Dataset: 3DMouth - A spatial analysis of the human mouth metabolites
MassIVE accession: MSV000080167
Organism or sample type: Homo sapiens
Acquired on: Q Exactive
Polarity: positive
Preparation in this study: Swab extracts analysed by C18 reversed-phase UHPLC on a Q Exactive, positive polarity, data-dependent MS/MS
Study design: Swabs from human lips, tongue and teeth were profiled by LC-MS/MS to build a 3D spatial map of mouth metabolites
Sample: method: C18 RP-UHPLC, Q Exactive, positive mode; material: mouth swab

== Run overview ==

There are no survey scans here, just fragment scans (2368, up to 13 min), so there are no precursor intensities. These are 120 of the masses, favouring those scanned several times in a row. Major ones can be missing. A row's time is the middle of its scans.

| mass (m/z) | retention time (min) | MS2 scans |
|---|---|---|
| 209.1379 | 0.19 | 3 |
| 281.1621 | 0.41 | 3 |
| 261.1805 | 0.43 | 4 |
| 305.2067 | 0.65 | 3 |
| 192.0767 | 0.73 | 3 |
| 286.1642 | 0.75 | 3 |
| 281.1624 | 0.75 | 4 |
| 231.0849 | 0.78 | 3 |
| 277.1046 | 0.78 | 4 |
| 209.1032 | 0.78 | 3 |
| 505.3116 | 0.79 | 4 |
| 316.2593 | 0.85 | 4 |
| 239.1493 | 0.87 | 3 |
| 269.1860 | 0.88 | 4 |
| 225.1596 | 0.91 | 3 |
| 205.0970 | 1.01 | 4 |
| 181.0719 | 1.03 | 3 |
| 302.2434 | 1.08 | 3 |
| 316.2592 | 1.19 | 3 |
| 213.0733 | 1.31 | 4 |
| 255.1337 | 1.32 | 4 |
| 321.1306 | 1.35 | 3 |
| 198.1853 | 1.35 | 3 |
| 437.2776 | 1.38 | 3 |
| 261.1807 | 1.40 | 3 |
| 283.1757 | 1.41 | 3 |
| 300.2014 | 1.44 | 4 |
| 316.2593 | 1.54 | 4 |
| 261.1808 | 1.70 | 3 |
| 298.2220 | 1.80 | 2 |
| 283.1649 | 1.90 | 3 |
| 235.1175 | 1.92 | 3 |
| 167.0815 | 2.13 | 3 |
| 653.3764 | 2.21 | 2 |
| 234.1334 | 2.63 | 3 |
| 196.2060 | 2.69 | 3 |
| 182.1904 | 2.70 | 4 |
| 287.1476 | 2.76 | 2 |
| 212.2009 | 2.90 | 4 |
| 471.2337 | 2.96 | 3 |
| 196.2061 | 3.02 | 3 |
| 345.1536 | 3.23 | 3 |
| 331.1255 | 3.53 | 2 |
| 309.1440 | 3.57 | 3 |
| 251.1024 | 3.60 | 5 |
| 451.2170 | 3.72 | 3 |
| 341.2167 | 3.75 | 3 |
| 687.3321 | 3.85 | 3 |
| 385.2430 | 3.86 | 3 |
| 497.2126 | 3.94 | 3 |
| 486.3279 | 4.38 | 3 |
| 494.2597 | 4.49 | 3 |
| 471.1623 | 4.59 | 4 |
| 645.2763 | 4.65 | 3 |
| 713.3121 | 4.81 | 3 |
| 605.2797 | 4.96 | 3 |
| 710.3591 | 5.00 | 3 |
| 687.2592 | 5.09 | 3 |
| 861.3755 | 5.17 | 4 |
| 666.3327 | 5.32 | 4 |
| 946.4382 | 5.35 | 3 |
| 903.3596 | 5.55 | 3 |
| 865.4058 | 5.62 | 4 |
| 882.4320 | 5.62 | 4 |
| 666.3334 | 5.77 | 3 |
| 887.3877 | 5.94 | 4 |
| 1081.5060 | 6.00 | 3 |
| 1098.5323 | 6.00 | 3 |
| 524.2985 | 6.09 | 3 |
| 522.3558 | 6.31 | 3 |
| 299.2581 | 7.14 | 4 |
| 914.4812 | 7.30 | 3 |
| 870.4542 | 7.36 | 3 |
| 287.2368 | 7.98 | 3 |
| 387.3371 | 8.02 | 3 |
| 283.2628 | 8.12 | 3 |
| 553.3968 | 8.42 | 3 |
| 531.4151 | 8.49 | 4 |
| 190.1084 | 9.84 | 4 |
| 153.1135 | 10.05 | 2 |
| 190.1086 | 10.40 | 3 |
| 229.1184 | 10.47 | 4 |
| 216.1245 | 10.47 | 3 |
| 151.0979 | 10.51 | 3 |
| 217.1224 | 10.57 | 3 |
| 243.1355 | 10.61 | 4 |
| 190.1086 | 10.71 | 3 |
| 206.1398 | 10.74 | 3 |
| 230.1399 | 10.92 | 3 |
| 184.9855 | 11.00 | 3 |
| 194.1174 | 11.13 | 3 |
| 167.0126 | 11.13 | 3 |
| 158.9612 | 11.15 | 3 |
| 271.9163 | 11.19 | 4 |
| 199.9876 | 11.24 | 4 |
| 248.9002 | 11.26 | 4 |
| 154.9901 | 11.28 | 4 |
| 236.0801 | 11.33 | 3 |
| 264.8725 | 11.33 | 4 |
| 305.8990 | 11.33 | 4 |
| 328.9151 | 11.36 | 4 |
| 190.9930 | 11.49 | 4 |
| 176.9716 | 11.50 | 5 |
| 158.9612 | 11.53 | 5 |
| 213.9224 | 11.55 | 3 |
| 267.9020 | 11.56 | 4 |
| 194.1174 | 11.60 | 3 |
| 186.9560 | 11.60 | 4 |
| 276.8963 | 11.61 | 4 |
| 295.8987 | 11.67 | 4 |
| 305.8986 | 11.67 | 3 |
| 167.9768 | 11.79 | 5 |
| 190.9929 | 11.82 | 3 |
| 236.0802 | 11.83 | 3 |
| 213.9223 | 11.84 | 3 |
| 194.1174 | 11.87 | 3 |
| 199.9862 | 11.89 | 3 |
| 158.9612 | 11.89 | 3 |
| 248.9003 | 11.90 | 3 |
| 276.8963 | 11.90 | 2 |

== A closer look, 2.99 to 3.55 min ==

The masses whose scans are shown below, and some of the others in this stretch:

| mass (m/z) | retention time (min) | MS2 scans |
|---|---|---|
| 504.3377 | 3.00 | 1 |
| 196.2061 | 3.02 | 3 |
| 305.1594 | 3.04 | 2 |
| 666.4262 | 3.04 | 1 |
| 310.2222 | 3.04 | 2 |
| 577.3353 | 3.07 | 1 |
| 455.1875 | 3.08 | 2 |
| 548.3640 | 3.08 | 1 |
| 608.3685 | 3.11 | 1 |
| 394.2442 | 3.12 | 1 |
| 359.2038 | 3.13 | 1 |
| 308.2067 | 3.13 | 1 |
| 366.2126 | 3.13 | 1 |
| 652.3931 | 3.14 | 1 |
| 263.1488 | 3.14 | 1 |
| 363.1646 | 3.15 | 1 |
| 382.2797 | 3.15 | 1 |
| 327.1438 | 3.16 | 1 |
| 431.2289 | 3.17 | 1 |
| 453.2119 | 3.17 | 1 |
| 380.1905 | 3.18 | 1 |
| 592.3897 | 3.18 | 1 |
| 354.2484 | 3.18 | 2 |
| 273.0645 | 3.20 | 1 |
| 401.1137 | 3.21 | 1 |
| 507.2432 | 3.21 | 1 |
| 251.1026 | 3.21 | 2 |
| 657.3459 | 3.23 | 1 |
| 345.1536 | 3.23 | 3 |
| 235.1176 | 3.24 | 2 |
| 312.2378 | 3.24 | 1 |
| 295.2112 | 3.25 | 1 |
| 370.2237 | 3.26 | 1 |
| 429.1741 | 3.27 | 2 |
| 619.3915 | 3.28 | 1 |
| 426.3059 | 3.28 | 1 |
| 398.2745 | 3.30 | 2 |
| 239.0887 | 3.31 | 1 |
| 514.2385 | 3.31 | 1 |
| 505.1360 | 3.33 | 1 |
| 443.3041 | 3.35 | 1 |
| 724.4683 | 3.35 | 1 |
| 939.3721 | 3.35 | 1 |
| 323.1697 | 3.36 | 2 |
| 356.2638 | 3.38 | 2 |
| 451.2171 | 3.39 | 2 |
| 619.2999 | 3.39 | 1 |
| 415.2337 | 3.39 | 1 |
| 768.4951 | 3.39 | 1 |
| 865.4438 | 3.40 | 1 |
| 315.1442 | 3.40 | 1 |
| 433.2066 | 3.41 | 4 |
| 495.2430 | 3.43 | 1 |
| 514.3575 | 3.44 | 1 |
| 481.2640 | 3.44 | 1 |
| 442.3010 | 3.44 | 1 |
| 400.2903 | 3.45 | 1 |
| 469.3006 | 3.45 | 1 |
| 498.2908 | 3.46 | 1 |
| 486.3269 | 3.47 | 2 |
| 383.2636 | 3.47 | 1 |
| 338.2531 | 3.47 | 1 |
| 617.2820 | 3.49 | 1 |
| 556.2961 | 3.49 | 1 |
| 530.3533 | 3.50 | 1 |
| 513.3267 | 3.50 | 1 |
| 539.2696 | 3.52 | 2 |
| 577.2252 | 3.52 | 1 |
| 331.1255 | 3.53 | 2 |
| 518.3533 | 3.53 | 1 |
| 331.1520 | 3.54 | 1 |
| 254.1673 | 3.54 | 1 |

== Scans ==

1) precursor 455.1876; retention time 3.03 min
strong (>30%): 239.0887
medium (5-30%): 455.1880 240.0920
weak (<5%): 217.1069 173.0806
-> Ion formula probably C20H32NaO10+.
Peak formulas, by exact mass: 239.0887 C10H16NaO5+; 455.1880 precursor

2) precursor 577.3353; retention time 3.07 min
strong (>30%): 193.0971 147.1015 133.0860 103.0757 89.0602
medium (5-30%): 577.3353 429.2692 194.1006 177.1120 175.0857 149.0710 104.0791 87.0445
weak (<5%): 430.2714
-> Small ions: 89.0602 C4H9O2+, 87.0445 C4H7O2+. Commonly read as 89.0602 (polyethylene glycol unit), though other structures fit. Formula: undetermined. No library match.

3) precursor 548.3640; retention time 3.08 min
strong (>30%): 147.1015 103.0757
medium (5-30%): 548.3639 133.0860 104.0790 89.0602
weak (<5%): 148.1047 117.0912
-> [M+NH4]+ of C24H50O12; best candidate, uncertain: COCCOCCOCCOCCOCCOCCOCCOCCOCCOCCOCCOC. Class: Organooxygen compounds.
Candidates for C24H50O12 [M+NH4]+, with the chance of each: COCCOCCOCCOCCOCCOCCOCCOCCOCCOCCOCCOC 0.56; none of these 0.44
Peak formulas, by exact mass: 89.0602 C4H9O2+; 103.0757 C5H11O2+; 133.0860 C6H13O3+; 147.1015 C7H15O3+; 548.3639 precursor

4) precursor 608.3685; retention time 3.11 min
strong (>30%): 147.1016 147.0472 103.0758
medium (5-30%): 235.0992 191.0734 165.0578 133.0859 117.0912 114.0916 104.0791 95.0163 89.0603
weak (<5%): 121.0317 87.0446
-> Ion formula probably C26H58NO12S+.
Peak formulas, by exact mass: 89.0603 C4H9O2+; 95.0163 C2H7O2S+; 103.0758 C5H11O2+; 117.0912 C6H13O2+; 121.0317 C4H9O2S+; 133.0859 C6H13O3+; 147.0472 C6H11O2S+; 147.1016 C7H15O3+; 235.0992 C10H19O4S+

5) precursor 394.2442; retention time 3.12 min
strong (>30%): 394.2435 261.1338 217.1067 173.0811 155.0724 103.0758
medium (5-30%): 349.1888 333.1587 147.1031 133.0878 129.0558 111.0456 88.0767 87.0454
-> Ion formula probably C18H36NO8+.
Peak formulas, by exact mass: 88.0767 C4H10NO+; 103.0758 C5H11O2+; 129.0558 C6H9O3+; 173.0811 C8H13O4+; 217.1067 C10H17O5+; 261.1338 C12H21O6+; 394.2435 precursor

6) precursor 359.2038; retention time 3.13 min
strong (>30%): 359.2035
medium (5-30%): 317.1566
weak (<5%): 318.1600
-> Ion C16H32NaO7+, likely [M+Na]+ of C16H32O7; structure open. This scan alone may not settle the call.
Candidates for C16H32O7 [M+Na]+, with the chance of each: C=CCOCCOCCOCCOCCOCCOCCOC 0.20; none of these 0.80
Peak formulas, by exact mass: 317.1566 C13H26NaO7+ (loss of C3H6); 359.2035 precursor

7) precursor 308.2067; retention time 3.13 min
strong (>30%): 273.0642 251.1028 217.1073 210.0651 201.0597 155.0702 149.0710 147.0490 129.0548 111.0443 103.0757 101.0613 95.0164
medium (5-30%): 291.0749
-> Small ions: 103.0757 C5H11O2+. Formula: undetermined. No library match.

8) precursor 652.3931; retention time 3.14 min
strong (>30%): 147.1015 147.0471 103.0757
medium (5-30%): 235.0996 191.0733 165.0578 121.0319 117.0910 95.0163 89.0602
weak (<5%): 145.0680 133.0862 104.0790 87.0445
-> Ion formula probably C28H62NO13S+.
Peak formulas, by exact mass: 89.0602 C4H9O2+; 95.0163 C2H7O2S+; 103.0757 C5H11O2+; 117.0910 C6H13O2+; 121.0319 C4H9O2S+; 133.0862 C6H13O3+; 147.0471 C6H11O2S+; 147.1015 C7H15O3+; 235.0996 C10H19O4S+

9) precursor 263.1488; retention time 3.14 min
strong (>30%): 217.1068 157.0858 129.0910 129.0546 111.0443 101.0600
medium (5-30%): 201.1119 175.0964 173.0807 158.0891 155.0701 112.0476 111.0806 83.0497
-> Ion C12H23O6+, likely [M+H]+ of C12H22O6; structure open.
Candidates for C12H22O6 [M+H]+, with the chance of each: CCOC(=O)CCCCC(=O)OCCOCCO (in silico) 0.21; none of these 0.79
Peak formulas, by exact mass: 83.0497 C5H7O+; 101.0600 C5H9O2+; 111.0443 C6H7O2+; 111.0806 C7H11O+; 129.0546 C6H9O3+; 129.0910 C7H13O2+; 157.0858 C8H13O3+; 173.0807 C8H13O4+ (loss of C4H10O2); 175.0964 C8H15O4+ (loss of C4H8O2); 201.1119 C10H17O4+ (loss of C2H6O2); 217.1068 C10H17O5+ (loss of C2H6O)

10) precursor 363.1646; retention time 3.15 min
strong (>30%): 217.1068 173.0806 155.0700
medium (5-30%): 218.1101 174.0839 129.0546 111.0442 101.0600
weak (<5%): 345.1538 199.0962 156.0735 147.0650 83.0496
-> [M+H]+ of C16H26O9; best candidate, uncertain: O=C(O)CCCCC(=O)OCCOCCOC(=O)CCCCC(=O)O. Class: Carboxylic acids and derivatives.
Candidates for C16H26O9 [M+H]+, with the chance of each: O=C(O)CCCCC(=O)OCCOCCOC(=O)CCCCC(=O)O 0.57; none of these 0.43
Peak formulas, by exact mass: 101.0600 C5H9O2+; 111.0442 C6H7O2+; 129.0546 C6H9O3+; 173.0806 C8H13O4+; 217.1068 C10H17O5+

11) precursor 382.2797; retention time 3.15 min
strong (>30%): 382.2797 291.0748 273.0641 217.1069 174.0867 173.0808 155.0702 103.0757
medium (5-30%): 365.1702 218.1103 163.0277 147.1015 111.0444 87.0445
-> Small ions: 103.0757 C5H11O2+, 87.0445 C4H7O2+. Formula: undetermined. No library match.

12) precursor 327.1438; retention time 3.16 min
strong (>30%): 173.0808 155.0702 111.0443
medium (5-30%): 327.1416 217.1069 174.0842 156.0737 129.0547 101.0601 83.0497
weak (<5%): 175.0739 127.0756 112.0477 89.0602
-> Elutes with scan 10, and the two masses fit one molecule, C16H26O9, as [M+H]+ there and [M+H-2H2O]+ here. The ion is then C16H23O7+.
Peak formulas, by exact mass: 83.0497 C5H7O+; 89.0602 C4H9O2+; 101.0601 C5H9O2+; 111.0443 C6H7O2+; 129.0547 C6H9O3+; 173.0808 C8H13O4+; 217.1069 C10H17O5+; 327.1416 precursor

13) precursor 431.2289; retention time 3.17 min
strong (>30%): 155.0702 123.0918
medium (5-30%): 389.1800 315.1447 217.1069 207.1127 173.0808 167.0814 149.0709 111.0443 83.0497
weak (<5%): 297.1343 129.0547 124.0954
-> Small ions: 123.0918 C7H11N2+, 83.0497 C5H7O+. Formula candidates: C22H31N4O5+, score 0.23. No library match.

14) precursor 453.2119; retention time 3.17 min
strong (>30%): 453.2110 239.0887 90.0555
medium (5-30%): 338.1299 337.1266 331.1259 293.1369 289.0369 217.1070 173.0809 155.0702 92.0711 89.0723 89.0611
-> Small ions: 92.0711 C3H10NO2+, 90.0555 C3H8NO2+. Formula: undetermined. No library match.

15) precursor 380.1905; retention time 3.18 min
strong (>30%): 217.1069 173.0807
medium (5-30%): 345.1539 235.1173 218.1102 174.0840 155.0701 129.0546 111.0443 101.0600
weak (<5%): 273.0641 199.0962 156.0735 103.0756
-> Elutes with scan 10, and together they fit one molecule, C16H26O9, as [M+H]+ there and [M+NH4]+ here. Likely O=C(O)CCCCC(=O)OCCOCCOC(=O)CCCCC(=O)O (C16H26O9, [M+NH4]+). Class: Carboxylic acids and derivatives.
Candidates for C16H26O9 [M+NH4]+, with the chance of each: O=C(O)CCCCC(=O)OCCOCCOC(=O)CCCCC(=O)O 0.77; none of these 0.23
Peak formulas, by exact mass: 101.0600 C5H9O2+ (*CCCCC(=O)O); 111.0443 C6H7O2+; 129.0546 C6H9O3+ (*C(=O)CCCCC(=O)O); 173.0807 C8H13O4+ (*CCOC(=O)CCCCC(=O)O); 217.1069 C10H17O5+ (*CCOCCOC(=O)CCCCC(=O)O); 235.1173 C10H19O6+ (*OCCOCCOC(=O)CCCCC(=O)O); 345.1539 C16H25O8+ (loss of H2O + NH3)

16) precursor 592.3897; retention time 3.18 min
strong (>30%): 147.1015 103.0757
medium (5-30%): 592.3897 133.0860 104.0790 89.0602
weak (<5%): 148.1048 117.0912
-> [M+NH4]+ of C26H54O13; best candidate, uncertain: COCCOCCOCCOCCOCCOCCOCCOCCOCCOCCOCCOCCOC. Class: Organooxygen compounds.
Candidates for C26H54O13 [M+NH4]+, with the chance of each: COCCOCCOCCOCCOCCOCCOCCOCCOCCOCCOCCOCCOC 0.58; none of these 0.42
Peak formulas, by exact mass: 89.0602 C4H9O2+; 103.0757 C5H11O2+; 133.0860 C6H13O3+; 147.1015 C7H15O3+; 592.3897 precursor

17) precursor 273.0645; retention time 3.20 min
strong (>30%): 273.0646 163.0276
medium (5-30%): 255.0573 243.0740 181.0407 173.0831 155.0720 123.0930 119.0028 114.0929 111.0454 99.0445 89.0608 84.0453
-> Small ions: 99.0445 C5H7O2+, 89.0608 C4H9O2+, 84.0453 C4H6NO+. Formula candidates: C9H13N4O4S+, score 0.14. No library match.

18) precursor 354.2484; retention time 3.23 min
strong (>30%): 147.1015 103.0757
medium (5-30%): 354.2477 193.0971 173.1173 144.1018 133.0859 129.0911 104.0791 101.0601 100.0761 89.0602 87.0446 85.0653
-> Comes out with scan 6, and the two masses fit one molecule, C16H32O7, as [M+Na]+ there and [M+NH4]+ here. So this ion is probably C16H36NO7+.
Peak formulas, by exact mass: 85.0653 C5H9O+; 87.0446 C4H7O2+; 89.0602 C4H9O2+; 101.0601 C5H9O2+; 103.0757 C5H11O2+; 129.0911 C7H13O2+; 133.0859 C6H13O3+; 147.1015 C7H15O3+; 173.1173 C9H17O3+; 354.2477 precursor

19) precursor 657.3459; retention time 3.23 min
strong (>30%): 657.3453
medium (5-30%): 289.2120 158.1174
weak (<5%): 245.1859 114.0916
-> Ion formula probably C28H58KO14+. Another ion of the same compound would help confirm this.

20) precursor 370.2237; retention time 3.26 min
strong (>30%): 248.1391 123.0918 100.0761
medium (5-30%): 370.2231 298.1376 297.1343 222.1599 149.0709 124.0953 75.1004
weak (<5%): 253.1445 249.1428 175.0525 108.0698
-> Ion C20H28N5O2+, likely [M+H]+ of C20H27N5O2; structure open.
Peak formulas, by exact mass: 100.0761 C5H10NO+; 123.0918 C7H11N2+; 149.0709 C8H9N2O+; 222.1599 C12H20N3O+; 248.1391 C13H18N3O2+; 297.1343 C16H17N4O2+ (loss of C4H11N); 370.2231 precursor

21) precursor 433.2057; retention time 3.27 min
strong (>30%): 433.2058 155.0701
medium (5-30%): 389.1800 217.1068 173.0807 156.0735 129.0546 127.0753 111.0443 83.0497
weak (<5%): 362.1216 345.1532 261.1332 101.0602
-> [M+H]+ of C20H32O10; best candidate, uncertain: 1,4,7,14,17,20-hexaoxacyclohexacosane-8,13,21,26-tetrone, O=C1CCCCC(=O)OCCOCCOC(=O)CCCCC(=O)OCCOCCO1. Class: Carboxylic acids and derivatives.
Candidates for C20H32O10 [M+H]+, with the chance of each: 1,4,7,14,17,20-hexaoxacyclohexacosane-8,13,21,26-tetrone, O=C1CCCCC(=O)OCCOCCOC(=O)CCCCC(=O)OCCOCCO1 0.67; none of these 0.33
Peak formulas, by exact mass: 83.0497 C5H7O+; 111.0443 C6H7O2+; 127.0753 C7H11O2+; 129.0546 C6H9O3+; 173.0807 C8H13O4+; 217.1068 C10H17O5+; 389.1800 C18H29O9+ (loss of C2H4O); 433.2058 precursor

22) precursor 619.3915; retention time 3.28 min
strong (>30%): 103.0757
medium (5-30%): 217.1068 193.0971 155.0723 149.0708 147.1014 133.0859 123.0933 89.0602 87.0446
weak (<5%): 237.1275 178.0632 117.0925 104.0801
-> Ion C28H59O14+, likely [M+H]+ of C28H58O14; structure open. This scan alone may not settle the call.
Candidates for C28H58O14 [M+H]+, with the chance of each: COCCOCCOCCOCCOCCOCCOCCOCCOCCOCCOCCOCCOCCOC 0.48; none of these 0.52
Peak formulas, by exact mass: 87.0446 C4H7O2+; 89.0602 C4H9O2+; 103.0757 C5H11O2+; 133.0859 C6H13O3+; 147.1014 C7H15O3+; 217.1068 C10H17O5+

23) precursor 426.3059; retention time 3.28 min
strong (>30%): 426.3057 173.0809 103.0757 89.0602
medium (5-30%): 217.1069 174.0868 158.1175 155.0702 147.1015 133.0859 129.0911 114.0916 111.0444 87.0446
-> Ion formula probably C20H44NO8+. Another ion of the same compound would help confirm this.
Peak formulas, by exact mass: 87.0446 C4H7O2+; 89.0602 C4H9O2+; 103.0757 C5H11O2+; 111.0444 C6H7O2+; 114.0916 C6H12NO+; 129.0911 C7H13O2+; 133.0859 C6H13O3+; 147.1015 C7H15O3+; 158.1175 C8H16NO2+; 173.0809 C8H13O4+; 217.1069 C10H17O5+; 426.3057 precursor

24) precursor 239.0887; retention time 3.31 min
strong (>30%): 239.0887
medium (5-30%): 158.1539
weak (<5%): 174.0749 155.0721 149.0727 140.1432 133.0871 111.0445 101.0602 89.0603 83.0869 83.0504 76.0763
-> Ion formula C10H16NaO5+; adduct and structure open. Another ion of the same compound would help confirm this.

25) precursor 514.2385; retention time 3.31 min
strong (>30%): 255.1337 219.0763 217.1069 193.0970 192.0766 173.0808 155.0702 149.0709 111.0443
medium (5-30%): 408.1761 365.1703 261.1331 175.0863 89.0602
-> Ion C23H36N3O10+, likely [M+H]+ of C23H35N3O10; structure open.
Peak formulas, by exact mass: 89.0602 C4H9O2+; 111.0443 C6H7O2+; 149.0709 C8H9N2O+; 173.0808 C8H13O4+; 175.0863 C10H11N2O+; 192.0766 C9H10N3O2+; 193.0970 C10H13N2O2+; 217.1069 C10H17O5+; 219.0763 C11H11N2O3+; 255.1337 C12H19N2O4+; 261.1331 C12H21O6+; 365.1703 C18H25N2O6+; 408.1761 C19H26N3O7+

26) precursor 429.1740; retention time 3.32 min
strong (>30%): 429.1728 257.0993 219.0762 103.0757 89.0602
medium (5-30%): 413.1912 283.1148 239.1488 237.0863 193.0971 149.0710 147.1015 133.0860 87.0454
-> Ion formula probably C18H30NaO10+. This scan alone may not settle the call.
Candidates for C18H30O10 [M+Na]+, with the chance of each: O=C(O)CCCCC(=O)OCCOCCOCCOC(=O)CCCCC(=O)O 0.24; none of these 0.76
Peak formulas, by exact mass: 89.0602 C4H9O2+; 103.0757 C5H11O2+; 133.0860 C6H13O3+; 147.1015 C7H15O3+; 239.1488 C10H23O6+; 257.0993 C10H18NaO6+; 283.1148 C12H20NaO6+; 429.1728 precursor

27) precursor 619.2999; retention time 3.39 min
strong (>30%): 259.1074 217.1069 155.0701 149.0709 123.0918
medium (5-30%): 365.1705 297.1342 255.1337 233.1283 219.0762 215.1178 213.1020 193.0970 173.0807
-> Small ions: 123.0918 C7H11N2+. Formula: undetermined. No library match.

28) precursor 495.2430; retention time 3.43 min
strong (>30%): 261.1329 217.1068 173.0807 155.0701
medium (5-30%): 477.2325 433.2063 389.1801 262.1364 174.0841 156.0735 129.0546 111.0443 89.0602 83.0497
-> Ion formula probably C22H39O12+. Another ion of the same compound would help confirm this.
Peak formulas, by exact mass: 83.0497 C5H7O+; 89.0602 C4H9O2+; 111.0443 C6H7O2+; 129.0546 C6H9O3+; 173.0807 C8H13O4+; 217.1068 C10H17O5+; 261.1329 C12H21O6+; 389.1801 C18H29O9+; 433.2063 C20H33O10+ (loss of C2H6O2); 477.2325 C22H37O11+ (loss of H2O)

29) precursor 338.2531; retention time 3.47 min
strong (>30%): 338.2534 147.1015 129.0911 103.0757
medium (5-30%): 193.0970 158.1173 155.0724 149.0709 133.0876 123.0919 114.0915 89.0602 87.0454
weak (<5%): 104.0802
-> Ion formula C16H36NO6+; adduct and structure open. Another ion of the same compound would help confirm this.
Peak formulas, by exact mass: 89.0602 C4H9O2+; 103.0757 C5H11O2+; 114.0915 C6H12NO+; 129.0911 C7H13O2+; 147.1015 C7H15O3+; 158.1173 C8H16NO2+; 338.2534 precursor

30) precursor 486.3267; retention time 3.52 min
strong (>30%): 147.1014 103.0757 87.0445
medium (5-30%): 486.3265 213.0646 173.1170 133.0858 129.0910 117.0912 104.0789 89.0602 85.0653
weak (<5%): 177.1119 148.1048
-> [M+NH4]+ of C22H44O10; best candidate, uncertain: C=CCOCCOCCOCCOCCOCCOCCOCCOCCOCCOC. Class: Organooxygen compounds.
Candidates for C22H44O10 [M+NH4]+, with the chance of each: C=CCOCCOCCOCCOCCOCCOCCOCCOCCOCCOC 0.61; none of these 0.39
Peak formulas, by exact mass: 85.0653 C5H9O+; 87.0445 C4H7O2+; 89.0602 C4H9O2+; 103.0757 C5H11O2+; 117.0912 C6H13O2+; 129.0910 C7H13O2+; 133.0858 C6H13O3+; 147.1014 C7H15O3+; 173.1170 C9H17O3+; 177.1119 C8H17O4+; 486.3265 precursor

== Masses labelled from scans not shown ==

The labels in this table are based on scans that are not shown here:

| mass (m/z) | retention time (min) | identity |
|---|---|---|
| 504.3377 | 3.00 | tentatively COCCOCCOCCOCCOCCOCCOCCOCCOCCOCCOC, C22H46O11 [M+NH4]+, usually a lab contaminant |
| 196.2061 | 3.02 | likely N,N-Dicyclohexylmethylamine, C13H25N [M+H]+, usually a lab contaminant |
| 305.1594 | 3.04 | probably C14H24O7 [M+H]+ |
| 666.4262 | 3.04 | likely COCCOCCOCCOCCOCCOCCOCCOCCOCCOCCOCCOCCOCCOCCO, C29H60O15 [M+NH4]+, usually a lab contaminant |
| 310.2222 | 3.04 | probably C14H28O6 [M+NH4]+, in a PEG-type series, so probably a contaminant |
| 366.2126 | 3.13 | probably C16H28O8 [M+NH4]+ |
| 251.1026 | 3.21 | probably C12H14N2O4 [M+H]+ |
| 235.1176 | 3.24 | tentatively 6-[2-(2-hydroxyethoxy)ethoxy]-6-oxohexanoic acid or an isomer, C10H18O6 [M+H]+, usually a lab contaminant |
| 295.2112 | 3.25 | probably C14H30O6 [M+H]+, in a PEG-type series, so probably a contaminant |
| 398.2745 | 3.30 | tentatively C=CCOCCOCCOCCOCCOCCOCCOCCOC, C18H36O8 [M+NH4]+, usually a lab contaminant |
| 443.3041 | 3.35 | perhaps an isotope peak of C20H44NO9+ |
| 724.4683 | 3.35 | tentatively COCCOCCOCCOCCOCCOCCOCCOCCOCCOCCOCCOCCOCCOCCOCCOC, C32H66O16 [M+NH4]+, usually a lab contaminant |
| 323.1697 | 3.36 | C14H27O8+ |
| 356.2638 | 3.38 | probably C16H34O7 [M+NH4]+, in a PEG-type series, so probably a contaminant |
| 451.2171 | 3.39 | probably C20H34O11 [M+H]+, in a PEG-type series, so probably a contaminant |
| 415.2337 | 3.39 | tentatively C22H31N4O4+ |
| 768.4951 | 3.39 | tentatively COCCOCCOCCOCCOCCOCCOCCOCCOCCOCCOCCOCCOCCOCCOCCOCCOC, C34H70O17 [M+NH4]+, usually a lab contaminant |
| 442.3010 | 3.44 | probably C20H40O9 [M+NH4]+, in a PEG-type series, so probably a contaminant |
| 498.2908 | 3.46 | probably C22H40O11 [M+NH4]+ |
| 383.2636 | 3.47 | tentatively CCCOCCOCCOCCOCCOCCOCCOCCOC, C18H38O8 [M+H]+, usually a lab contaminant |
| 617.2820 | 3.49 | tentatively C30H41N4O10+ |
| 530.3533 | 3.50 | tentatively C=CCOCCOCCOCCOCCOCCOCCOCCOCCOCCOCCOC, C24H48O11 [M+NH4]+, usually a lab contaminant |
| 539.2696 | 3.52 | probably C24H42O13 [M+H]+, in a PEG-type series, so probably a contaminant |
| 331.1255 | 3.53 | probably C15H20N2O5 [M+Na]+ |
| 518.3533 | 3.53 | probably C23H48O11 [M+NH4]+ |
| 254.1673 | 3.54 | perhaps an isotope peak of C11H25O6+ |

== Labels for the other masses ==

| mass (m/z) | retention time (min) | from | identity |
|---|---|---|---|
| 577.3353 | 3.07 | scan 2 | unlabelled |
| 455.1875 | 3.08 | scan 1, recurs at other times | tentatively C20H32NaO10+ (perhaps background, or a peak's tail) |
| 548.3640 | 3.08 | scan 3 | tentatively COCCOCCOCCOCCOCCOCCOCCOCCOCCOCCOCCOC, C24H50O12 [M+NH4]+, usually a lab contaminant |
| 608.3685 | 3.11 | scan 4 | tentatively C26H58NO12S+, in a PEG-type series, so probably a contaminant |
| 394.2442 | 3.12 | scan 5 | tentatively C18H36NO8+ |
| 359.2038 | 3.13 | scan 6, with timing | probably [M+Na]+ of the molecule that gives 354.2484 (C16H32O7), in a PEG-type series, so probably a contaminant |
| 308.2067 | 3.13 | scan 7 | unlabelled |
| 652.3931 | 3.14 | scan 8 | tentatively C28H62NO13S+, in a PEG-type series, so probably a contaminant |
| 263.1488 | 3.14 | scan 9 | probably C12H22O6 [M+H]+ |
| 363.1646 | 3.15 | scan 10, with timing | probably [M+H]+ of the molecule that gives 380.1905 (likely O=C(O)CCCCC(=O)OCCOCCOC(=O)CCCCC(=O)O), usually a lab contaminant |
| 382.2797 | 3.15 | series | likely an ethoxylated polymer, in a series 44.026 Da apart in neutral mass |
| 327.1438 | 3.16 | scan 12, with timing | probably [M+H-2H2O]+ of the molecule that gives 380.1905 (likely O=C(O)CCCCC(=O)OCCOCCOC(=O)CCCCC(=O)O), usually a lab contaminant |
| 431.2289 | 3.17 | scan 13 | unlabelled |
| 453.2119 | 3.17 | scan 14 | unlabelled |
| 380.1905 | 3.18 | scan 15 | likely O=C(O)CCCCC(=O)OCCOCCOC(=O)CCCCC(=O)O, C16H26O9 [M+NH4]+, usually a lab contaminant |
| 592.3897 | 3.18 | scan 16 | tentatively COCCOCCOCCOCCOCCOCCOCCOCCOCCOCCOCCOCCOC, C26H54O13 [M+NH4]+, usually a lab contaminant |
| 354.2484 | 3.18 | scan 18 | probably C16H32O7 [M+NH4]+, in a PEG-type series, so probably a contaminant |
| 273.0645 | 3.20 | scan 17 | unlabelled |
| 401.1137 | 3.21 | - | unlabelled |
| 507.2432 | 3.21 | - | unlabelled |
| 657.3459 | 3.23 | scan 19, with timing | probably [M+K]+ of the molecule that gives 619.3915 (C28H58O14) |
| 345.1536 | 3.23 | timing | probably [M+H-H2O]+ of the molecule that gives 380.1905 (likely O=C(O)CCCCC(=O)OCCOCCOC(=O)CCCCC(=O)O), usually a lab contaminant |
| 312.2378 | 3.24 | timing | probably [M+NH4]+ of the molecule that gives 295.2112 (C14H30O6), in a PEG-type series, so probably a contaminant |
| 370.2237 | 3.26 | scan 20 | probably C20H27N5O2 [M+H]+ |
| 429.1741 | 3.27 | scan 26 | tentatively C18H30NaO10+ |
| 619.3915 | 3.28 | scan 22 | probably C28H58O14 [M+H]+ |
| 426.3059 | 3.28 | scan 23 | tentatively C20H44NO8+, in a PEG-type series, so probably a contaminant |
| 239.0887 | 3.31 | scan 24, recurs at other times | probably C10H16NaO5+ (perhaps background, or a peak's tail) |
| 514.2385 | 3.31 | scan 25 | probably C23H35N3O10 [M+H]+ |
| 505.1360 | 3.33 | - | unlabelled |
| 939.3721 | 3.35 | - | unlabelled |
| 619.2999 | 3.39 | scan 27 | unlabelled |
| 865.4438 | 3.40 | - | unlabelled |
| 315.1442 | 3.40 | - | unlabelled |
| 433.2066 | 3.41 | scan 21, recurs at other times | tentatively 1,4,7,14,17,20-hexaoxacyclohexacosane-8,13,21,26-tetrone, C20H32O10 [M+H]+, usually a lab contaminant (perhaps background, or a peak's tail) |
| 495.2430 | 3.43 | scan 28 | tentatively C22H39O12+, in a PEG-type series, so probably a contaminant |
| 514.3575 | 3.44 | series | likely an ethoxylated polymer, in a series 44.026 Da apart in neutral mass |
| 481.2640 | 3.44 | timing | probably [M+H]+ of the molecule that gives 498.2908 (C22H40O11) |
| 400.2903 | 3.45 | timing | probably [M+NH4]+ of the molecule that gives 383.2636 (tentatively CCCOCCOCCOCCOCCOCCOCCOCCOC), usually a lab contaminant |
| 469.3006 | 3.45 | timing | probably [M+H]+ of the molecule that gives 486.3269 (tentatively C=CCOCCOCCOCCOCCOCCOCCOCCOCCOCCOC), usually a lab contaminant |
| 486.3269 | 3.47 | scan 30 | tentatively C=CCOCCOCCOCCOCCOCCOCCOCCOCCOCCOC, C22H44O10 [M+NH4]+, usually a lab contaminant |
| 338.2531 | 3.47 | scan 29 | probably C16H36NO6+, in a PEG-type series, so probably a contaminant |
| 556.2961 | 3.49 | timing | probably [M+NH4]+ of the molecule that gives 539.2696 (C24H42O13), in a PEG-type series, so probably a contaminant |
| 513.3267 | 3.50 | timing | probably [M+H]+ of the molecule that gives 530.3533 (tentatively C=CCOCCOCCOCCOCCOCCOCCOCCOCCOCCOCCOC), usually a lab contaminant |
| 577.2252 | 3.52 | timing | probably [M+K]+ of the molecule that gives 539.2696 (C24H42O13), in a PEG-type series, so probably a contaminant |
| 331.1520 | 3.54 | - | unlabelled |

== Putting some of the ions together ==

- At 3.18 min, 4 masses probably come from one molecule, likely O=C(O)CCCCC(=O)OCCOCCOC(=O)CCCCC(=O)O (C16H26O9), usually a lab contaminant: 380.1905 [M+NH4]+, 363.1646 [M+H]+, 345.1536 [M+H-H2O]+ and 327.1438 [M+H-2H2O]+.
- At 3.18 min, 2 masses probably come from one molecule, C16H32O7, in a PEG-type series, so probably a contaminant: 354.2484 [M+NH4]+ and 359.2038 [M+Na]+.
- At 3.25 min, 2 masses probably come from one molecule, C14H30O6, in a PEG-type series, so probably a contaminant: 295.2112 [M+H]+ and 312.2378 [M+NH4]+.
- At 3.28 min, 2 masses probably come from one molecule, C28H58O14: 619.3915 [M+H]+ and 657.3459 [M+K]+.
- At 3.46 min, 2 masses probably come from one molecule, C22H40O11: 498.2908 [M+NH4]+ and 481.2640 [M+H]+.
- At 3.47 min, 2 masses probably come from one molecule, tentatively C=CCOCCOCCOCCOCCOCCOCCOCCOCCOCCOC (C22H44O10), usually a lab contaminant: 486.3269 [M+NH4]+ and 469.3006 [M+H]+.
- At 3.47 min, 2 masses probably come from one molecule, tentatively CCCOCCOCCOCCOCCOCCOCCOCCOC (C18H38O8), usually a lab contaminant: 383.2636 [M+H]+ and 400.2903 [M+NH4]+.
- At 3.50 min, 2 masses probably come from one molecule, tentatively C=CCOCCOCCOCCOCCOCCOCCOCCOCCOCCOCCOC (C24H48O11), usually a lab contaminant: 530.3533 [M+NH4]+ and 513.3267 [M+H]+.
- At 3.52 min, 3 masses probably come from one molecule, C24H42O13, in a PEG-type series, so probably a contaminant: 539.2696 [M+H]+, 556.2961 [M+NH4]+ and 577.2252 [M+K]+.